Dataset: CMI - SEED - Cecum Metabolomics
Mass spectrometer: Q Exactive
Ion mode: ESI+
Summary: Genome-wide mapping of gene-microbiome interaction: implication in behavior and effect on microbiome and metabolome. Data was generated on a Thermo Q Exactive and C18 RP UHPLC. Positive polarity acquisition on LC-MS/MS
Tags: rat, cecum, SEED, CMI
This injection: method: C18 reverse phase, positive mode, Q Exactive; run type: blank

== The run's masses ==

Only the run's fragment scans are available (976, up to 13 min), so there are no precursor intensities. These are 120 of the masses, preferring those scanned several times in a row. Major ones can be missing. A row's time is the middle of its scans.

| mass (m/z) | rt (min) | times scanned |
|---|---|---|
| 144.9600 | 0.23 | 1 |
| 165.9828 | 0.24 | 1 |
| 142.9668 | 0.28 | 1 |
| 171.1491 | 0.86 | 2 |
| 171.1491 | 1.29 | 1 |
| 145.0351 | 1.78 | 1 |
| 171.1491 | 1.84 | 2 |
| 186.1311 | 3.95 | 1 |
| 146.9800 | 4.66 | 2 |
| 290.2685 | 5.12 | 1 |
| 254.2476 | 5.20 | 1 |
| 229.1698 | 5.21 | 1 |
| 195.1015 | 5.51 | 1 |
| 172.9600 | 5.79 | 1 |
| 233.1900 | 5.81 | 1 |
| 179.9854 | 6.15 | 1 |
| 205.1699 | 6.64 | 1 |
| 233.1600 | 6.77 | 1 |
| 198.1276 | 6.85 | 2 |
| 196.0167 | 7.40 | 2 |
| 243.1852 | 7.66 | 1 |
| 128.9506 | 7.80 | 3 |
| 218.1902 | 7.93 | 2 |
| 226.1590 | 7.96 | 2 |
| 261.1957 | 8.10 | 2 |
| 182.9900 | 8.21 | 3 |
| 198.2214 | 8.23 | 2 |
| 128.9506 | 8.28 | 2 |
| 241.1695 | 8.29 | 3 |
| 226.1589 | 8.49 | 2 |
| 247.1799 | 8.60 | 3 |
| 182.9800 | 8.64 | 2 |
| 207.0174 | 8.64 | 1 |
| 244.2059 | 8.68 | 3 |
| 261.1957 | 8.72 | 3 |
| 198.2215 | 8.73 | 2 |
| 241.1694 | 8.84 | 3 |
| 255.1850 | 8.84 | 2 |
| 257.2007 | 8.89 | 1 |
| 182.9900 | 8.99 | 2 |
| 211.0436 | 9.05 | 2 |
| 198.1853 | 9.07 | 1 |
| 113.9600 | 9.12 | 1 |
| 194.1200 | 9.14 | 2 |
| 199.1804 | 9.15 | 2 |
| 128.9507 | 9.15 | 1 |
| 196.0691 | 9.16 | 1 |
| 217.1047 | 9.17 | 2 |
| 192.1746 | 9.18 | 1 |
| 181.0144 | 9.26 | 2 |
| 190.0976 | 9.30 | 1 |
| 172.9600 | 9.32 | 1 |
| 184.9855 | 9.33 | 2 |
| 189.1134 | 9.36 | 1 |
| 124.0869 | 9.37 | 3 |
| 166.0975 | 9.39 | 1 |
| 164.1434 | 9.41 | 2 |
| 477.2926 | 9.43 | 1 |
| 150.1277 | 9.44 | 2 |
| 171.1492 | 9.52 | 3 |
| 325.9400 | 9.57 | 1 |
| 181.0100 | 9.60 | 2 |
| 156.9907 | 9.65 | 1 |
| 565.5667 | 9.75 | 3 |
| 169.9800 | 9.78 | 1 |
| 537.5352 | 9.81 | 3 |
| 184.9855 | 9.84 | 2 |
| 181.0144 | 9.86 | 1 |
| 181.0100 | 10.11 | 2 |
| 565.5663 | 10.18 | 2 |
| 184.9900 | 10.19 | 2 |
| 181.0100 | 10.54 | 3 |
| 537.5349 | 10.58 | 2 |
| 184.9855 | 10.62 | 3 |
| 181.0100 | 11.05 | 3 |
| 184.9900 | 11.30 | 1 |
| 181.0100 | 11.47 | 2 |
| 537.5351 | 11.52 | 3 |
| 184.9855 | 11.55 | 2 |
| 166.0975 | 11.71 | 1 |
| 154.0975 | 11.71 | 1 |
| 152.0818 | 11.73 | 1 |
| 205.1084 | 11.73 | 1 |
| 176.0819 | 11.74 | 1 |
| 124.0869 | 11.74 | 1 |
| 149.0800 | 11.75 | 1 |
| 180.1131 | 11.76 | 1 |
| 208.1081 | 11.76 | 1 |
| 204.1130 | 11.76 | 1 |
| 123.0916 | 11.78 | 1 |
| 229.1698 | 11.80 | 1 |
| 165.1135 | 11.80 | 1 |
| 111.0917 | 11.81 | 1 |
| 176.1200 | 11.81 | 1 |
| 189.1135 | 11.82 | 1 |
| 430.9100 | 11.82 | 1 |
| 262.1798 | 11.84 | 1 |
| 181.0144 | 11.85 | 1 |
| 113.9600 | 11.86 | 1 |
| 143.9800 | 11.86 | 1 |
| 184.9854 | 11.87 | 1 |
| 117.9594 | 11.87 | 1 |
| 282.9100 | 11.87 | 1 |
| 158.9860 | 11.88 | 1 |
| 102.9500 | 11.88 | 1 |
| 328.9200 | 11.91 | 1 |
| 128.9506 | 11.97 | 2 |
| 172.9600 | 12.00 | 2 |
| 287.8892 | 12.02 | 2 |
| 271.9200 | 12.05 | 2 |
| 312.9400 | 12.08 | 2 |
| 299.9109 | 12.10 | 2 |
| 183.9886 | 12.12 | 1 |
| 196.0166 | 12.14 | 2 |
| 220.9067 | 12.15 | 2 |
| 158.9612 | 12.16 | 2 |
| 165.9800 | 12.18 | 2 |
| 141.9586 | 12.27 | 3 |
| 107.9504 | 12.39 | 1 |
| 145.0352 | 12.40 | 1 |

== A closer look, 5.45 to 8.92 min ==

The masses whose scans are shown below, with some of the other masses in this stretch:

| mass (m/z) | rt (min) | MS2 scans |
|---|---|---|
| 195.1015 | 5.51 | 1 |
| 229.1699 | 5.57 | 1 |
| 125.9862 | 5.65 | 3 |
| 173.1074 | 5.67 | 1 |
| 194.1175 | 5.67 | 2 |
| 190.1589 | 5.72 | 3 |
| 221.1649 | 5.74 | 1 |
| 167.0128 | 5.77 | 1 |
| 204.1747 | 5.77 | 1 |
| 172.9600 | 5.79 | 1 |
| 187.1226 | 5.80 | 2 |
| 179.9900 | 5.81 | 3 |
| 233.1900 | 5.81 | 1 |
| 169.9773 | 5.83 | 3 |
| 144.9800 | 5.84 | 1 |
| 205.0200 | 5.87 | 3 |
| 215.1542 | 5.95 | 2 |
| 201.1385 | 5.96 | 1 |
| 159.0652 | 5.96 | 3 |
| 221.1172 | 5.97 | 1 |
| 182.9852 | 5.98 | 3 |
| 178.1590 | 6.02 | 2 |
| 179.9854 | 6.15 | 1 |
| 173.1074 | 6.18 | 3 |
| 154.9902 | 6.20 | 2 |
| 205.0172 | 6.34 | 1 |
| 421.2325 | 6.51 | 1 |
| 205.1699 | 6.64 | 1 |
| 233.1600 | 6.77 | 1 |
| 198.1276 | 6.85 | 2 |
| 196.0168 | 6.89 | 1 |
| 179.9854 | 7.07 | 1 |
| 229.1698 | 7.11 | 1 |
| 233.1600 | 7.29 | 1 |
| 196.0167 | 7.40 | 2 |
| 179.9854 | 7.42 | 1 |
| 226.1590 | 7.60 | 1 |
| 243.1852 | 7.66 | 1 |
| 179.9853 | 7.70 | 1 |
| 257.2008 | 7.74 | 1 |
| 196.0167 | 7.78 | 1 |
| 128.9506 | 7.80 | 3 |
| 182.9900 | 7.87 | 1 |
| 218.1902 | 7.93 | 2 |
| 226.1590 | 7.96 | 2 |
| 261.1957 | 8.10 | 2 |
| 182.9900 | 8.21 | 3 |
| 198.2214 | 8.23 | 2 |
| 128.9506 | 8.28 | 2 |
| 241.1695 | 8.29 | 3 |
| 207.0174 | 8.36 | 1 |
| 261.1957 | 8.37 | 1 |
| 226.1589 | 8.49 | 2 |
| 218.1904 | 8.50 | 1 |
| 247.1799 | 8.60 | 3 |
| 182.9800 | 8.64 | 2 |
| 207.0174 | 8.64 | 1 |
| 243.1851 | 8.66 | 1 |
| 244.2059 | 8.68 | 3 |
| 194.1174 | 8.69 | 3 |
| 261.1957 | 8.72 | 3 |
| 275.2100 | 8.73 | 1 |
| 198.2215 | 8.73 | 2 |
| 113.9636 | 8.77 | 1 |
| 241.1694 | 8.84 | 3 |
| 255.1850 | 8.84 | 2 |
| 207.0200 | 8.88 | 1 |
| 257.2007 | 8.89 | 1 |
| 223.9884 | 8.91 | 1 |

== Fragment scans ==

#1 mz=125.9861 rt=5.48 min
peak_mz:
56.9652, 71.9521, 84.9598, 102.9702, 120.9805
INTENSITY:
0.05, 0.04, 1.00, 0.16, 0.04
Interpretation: Probably not a sample metabolite as such: calcium adduct ion, CaC3H4NO2+.

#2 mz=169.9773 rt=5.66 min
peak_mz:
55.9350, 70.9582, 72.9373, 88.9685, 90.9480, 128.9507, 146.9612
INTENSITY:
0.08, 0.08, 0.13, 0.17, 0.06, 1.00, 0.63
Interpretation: Likely inorganic or metal-containing ion.

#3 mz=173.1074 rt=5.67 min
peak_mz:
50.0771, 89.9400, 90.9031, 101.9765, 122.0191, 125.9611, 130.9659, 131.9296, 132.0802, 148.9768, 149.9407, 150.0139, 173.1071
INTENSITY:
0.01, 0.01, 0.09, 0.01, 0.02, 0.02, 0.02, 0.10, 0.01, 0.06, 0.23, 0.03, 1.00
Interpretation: Likely inorganic or metal-containing ion.

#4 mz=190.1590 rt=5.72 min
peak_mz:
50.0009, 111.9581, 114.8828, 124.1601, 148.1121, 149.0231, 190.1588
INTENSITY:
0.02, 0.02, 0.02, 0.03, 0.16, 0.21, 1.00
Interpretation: Composition C13H20N+; not identified further. This scan alone may not settle the call.

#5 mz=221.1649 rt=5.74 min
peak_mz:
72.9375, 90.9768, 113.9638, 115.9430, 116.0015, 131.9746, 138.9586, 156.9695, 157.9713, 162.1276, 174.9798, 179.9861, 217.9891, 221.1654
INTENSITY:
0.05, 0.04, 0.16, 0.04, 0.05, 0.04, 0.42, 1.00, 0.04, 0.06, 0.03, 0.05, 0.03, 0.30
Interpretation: Likely inorganic or metal-containing ion.

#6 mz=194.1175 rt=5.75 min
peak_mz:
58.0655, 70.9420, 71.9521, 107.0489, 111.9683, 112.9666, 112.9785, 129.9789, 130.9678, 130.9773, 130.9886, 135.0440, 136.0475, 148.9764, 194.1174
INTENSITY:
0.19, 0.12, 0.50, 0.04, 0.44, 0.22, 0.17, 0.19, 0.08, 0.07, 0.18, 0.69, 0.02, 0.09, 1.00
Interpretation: Likely formula C11H16NO2 ([M]+, ion C11H16NO2+).

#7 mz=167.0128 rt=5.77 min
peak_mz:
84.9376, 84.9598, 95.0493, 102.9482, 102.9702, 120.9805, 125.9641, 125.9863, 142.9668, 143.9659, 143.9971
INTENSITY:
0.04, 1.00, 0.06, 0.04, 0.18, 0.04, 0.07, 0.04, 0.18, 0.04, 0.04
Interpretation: Likely inorganic or metal-containing ion.

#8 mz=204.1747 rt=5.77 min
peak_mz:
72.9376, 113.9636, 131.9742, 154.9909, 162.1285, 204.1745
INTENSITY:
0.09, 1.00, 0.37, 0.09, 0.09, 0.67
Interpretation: Tentative composition C14H22N+. This ion alone may not settle the call. Much of the strong signal is not assigned to this ion.

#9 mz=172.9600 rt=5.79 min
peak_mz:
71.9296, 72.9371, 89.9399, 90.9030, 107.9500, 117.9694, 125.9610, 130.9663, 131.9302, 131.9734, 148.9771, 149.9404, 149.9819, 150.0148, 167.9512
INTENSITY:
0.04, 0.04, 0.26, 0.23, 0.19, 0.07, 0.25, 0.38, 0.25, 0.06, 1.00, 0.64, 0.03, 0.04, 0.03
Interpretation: Likely inorganic or metal-containing ion.

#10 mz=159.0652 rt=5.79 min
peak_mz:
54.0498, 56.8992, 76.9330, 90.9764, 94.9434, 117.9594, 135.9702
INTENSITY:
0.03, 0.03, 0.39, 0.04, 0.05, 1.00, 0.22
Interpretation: Likely inorganic or metal-containing ion.

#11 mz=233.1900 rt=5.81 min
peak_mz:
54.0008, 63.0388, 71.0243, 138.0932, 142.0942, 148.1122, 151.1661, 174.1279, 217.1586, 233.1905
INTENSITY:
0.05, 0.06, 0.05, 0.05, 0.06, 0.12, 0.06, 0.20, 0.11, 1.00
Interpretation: Tentative composition C16H25O+. This scan alone may not settle the call.

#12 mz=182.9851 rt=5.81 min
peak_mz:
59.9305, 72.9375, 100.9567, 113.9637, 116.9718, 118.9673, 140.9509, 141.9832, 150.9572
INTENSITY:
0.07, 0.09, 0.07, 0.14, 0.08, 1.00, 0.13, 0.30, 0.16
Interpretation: Likely inorganic or metal-containing ion.

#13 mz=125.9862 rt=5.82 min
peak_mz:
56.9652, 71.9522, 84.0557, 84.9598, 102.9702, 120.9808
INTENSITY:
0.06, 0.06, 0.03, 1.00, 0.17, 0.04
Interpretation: Probably not a sample metabolite as such: calcium adduct ion, CaC3H4NO2+.

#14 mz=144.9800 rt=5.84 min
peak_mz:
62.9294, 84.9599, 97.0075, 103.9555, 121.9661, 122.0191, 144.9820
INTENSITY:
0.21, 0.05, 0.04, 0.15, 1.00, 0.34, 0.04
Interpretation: Likely inorganic or metal-containing ion.

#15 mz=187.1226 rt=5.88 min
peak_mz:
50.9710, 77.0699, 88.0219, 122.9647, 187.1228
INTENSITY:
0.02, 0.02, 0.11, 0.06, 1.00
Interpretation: Tentative composition C12H15N2+. This scan alone may not settle the call.

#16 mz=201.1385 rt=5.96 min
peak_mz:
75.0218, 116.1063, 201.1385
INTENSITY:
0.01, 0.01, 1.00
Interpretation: Composition C13H17N2+; not identified further. This scan alone may not settle the call.

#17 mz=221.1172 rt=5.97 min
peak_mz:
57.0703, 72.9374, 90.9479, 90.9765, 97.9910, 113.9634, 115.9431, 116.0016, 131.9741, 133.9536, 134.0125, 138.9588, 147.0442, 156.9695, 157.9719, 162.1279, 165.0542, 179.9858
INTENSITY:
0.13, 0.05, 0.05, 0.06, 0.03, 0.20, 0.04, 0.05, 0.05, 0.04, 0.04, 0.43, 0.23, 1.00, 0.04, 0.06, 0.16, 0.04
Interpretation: Likely formula C13H16O3 ([M+H]+, ion C13H17O3+). Much of the strong signal is not assigned to this ion.

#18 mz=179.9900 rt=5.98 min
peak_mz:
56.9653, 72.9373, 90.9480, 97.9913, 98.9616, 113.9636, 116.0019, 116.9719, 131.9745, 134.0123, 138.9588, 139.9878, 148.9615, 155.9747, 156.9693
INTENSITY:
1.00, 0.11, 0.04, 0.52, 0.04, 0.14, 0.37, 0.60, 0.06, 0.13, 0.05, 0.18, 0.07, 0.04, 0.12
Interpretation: Likely inorganic or metal-containing ion.

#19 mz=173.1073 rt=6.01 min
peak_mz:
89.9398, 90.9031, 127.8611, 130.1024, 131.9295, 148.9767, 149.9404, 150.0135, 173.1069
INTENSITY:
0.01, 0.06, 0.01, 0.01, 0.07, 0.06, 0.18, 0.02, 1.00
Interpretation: Likely inorganic or metal-containing ion.

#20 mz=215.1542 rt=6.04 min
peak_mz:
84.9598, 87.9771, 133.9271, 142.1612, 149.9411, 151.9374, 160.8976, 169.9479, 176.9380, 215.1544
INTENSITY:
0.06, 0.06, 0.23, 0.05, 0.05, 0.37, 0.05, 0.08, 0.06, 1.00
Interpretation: Likely inorganic or metal-containing ion.

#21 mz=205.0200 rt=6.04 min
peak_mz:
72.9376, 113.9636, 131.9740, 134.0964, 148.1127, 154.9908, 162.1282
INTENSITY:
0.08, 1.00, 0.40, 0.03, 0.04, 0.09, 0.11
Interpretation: Likely inorganic or metal-containing ion.

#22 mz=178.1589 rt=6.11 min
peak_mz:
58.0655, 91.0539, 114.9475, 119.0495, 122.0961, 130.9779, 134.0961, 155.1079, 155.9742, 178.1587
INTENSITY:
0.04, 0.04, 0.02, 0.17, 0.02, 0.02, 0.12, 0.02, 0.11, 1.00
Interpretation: Tentative composition C12H20N+.

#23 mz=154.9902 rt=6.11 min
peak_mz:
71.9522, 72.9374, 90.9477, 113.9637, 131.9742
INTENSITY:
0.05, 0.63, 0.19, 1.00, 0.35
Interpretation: Likely inorganic or metal-containing ion.

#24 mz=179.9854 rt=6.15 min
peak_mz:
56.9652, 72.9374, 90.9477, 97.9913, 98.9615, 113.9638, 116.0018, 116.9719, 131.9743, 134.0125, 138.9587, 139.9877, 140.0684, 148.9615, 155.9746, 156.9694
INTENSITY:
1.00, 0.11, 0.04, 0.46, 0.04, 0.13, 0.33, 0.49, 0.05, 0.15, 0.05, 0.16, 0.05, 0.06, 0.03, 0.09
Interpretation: Likely inorganic or metal-containing ion.

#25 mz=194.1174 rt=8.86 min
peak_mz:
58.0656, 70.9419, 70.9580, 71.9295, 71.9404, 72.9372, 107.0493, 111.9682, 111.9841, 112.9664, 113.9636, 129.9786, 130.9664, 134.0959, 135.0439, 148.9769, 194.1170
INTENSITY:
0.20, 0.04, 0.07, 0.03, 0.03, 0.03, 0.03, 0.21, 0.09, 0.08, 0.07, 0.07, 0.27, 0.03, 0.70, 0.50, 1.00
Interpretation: Likely formula C11H16NO2 ([M]+, ion C11H16NO2+).

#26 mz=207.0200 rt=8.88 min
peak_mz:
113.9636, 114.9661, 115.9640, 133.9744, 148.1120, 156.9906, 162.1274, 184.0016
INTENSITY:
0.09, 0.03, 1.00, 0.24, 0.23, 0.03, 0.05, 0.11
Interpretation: Likely inorganic or metal-containing ion. This scan alone may not settle the call.

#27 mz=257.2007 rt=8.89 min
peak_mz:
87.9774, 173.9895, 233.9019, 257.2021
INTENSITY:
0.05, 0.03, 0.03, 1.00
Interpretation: Tentative composition C17H25N2+. This ion alone may not settle the call.

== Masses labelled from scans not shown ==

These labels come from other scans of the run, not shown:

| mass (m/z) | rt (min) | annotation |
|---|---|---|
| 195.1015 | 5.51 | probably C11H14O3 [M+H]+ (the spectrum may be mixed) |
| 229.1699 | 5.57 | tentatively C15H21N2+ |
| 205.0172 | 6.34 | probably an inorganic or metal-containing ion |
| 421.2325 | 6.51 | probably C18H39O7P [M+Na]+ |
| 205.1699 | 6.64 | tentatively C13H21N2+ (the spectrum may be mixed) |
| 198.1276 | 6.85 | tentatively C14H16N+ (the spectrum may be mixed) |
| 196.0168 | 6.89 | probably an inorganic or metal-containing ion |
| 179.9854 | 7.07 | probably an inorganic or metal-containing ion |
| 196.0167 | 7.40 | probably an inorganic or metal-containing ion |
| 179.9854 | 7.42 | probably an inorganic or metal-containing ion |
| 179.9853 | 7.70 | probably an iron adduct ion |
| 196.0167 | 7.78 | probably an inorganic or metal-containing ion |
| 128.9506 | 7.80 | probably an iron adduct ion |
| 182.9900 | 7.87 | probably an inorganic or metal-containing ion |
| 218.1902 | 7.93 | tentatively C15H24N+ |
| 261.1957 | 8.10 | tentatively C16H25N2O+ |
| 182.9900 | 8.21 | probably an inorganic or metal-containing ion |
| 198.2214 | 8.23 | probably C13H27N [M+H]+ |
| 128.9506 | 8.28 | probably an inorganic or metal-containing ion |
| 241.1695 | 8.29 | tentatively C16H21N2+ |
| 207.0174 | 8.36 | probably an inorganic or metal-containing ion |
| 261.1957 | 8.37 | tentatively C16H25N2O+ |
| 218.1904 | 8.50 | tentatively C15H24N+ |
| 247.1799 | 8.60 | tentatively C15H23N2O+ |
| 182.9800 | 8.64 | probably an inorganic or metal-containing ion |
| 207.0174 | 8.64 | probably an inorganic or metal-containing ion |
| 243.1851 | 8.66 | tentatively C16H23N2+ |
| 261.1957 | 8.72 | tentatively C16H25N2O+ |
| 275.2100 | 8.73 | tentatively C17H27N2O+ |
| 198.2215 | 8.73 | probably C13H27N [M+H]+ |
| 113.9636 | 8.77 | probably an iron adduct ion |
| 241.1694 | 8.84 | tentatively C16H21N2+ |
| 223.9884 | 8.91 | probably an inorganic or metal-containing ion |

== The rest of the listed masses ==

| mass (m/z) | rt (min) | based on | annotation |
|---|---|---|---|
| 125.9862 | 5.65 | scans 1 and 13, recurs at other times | probably a calcium adduct ion (perhaps background, or a peak's tail) |
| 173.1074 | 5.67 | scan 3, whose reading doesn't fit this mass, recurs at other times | unassigned (perhaps background, or a peak's tail) |
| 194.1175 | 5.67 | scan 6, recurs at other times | probably C11H16NO2 [M]+ (perhaps background, or a peak's tail) |
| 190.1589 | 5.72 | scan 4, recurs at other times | probably C13H20N+ (perhaps background, or a peak's tail) |
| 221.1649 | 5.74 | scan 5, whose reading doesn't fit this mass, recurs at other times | unassigned (perhaps background, or a peak's tail) |
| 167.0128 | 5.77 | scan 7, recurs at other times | probably an inorganic or metal-containing ion (perhaps background, or a peak's tail) |
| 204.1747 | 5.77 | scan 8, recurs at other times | tentatively C14H22N+ (the spectrum may be mixed) (perhaps background, or a peak's tail) |
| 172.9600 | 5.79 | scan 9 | probably an inorganic or metal-containing ion |
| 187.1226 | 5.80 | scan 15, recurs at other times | tentatively C12H15N2+ (perhaps background, or a peak's tail) |
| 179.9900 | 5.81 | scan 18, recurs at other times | probably an inorganic or metal-containing ion (perhaps background, or a peak's tail) |
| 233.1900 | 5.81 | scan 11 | tentatively C16H25O+ |
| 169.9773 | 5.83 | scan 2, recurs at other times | probably an inorganic or metal-containing ion (perhaps background, or a peak's tail) |
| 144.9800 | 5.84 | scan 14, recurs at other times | probably an inorganic or metal-containing ion (perhaps background, or a peak's tail) |
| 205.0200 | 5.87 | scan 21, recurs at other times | probably an inorganic or metal-containing ion (perhaps background, or a peak's tail) |
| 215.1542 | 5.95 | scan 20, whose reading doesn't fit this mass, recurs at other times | unassigned (perhaps background, or a peak's tail) |
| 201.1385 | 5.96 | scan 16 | probably C13H17N2+ |
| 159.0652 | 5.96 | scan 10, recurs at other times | probably an inorganic or metal-containing ion (perhaps background, or a peak's tail) |
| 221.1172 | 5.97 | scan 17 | probably C13H16O3 [M+H]+ (the spectrum may be mixed) |
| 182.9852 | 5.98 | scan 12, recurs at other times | probably an inorganic or metal-containing ion (perhaps background, or a peak's tail) |
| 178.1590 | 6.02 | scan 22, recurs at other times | tentatively C12H20N+ (perhaps background, or a peak's tail) |
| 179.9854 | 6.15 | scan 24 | probably an inorganic or metal-containing ion |
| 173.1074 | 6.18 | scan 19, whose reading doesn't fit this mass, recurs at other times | unassigned (perhaps background, or a peak's tail) |
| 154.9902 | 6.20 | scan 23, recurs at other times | probably an inorganic or metal-containing ion (perhaps background, or a peak's tail) |
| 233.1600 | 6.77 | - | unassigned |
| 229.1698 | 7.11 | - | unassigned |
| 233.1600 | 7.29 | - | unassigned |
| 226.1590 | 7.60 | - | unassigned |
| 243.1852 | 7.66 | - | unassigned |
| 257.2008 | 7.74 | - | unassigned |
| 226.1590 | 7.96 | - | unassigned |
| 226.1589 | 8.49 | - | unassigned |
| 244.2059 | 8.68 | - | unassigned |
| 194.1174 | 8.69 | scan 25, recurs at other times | probably C11H16NO2 [M]+ (perhaps background, or a peak's tail) |
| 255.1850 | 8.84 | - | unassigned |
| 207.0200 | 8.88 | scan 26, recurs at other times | probably an inorganic or metal-containing ion (perhaps background, or a peak's tail) |
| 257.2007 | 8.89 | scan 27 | tentatively C17H25N2+ |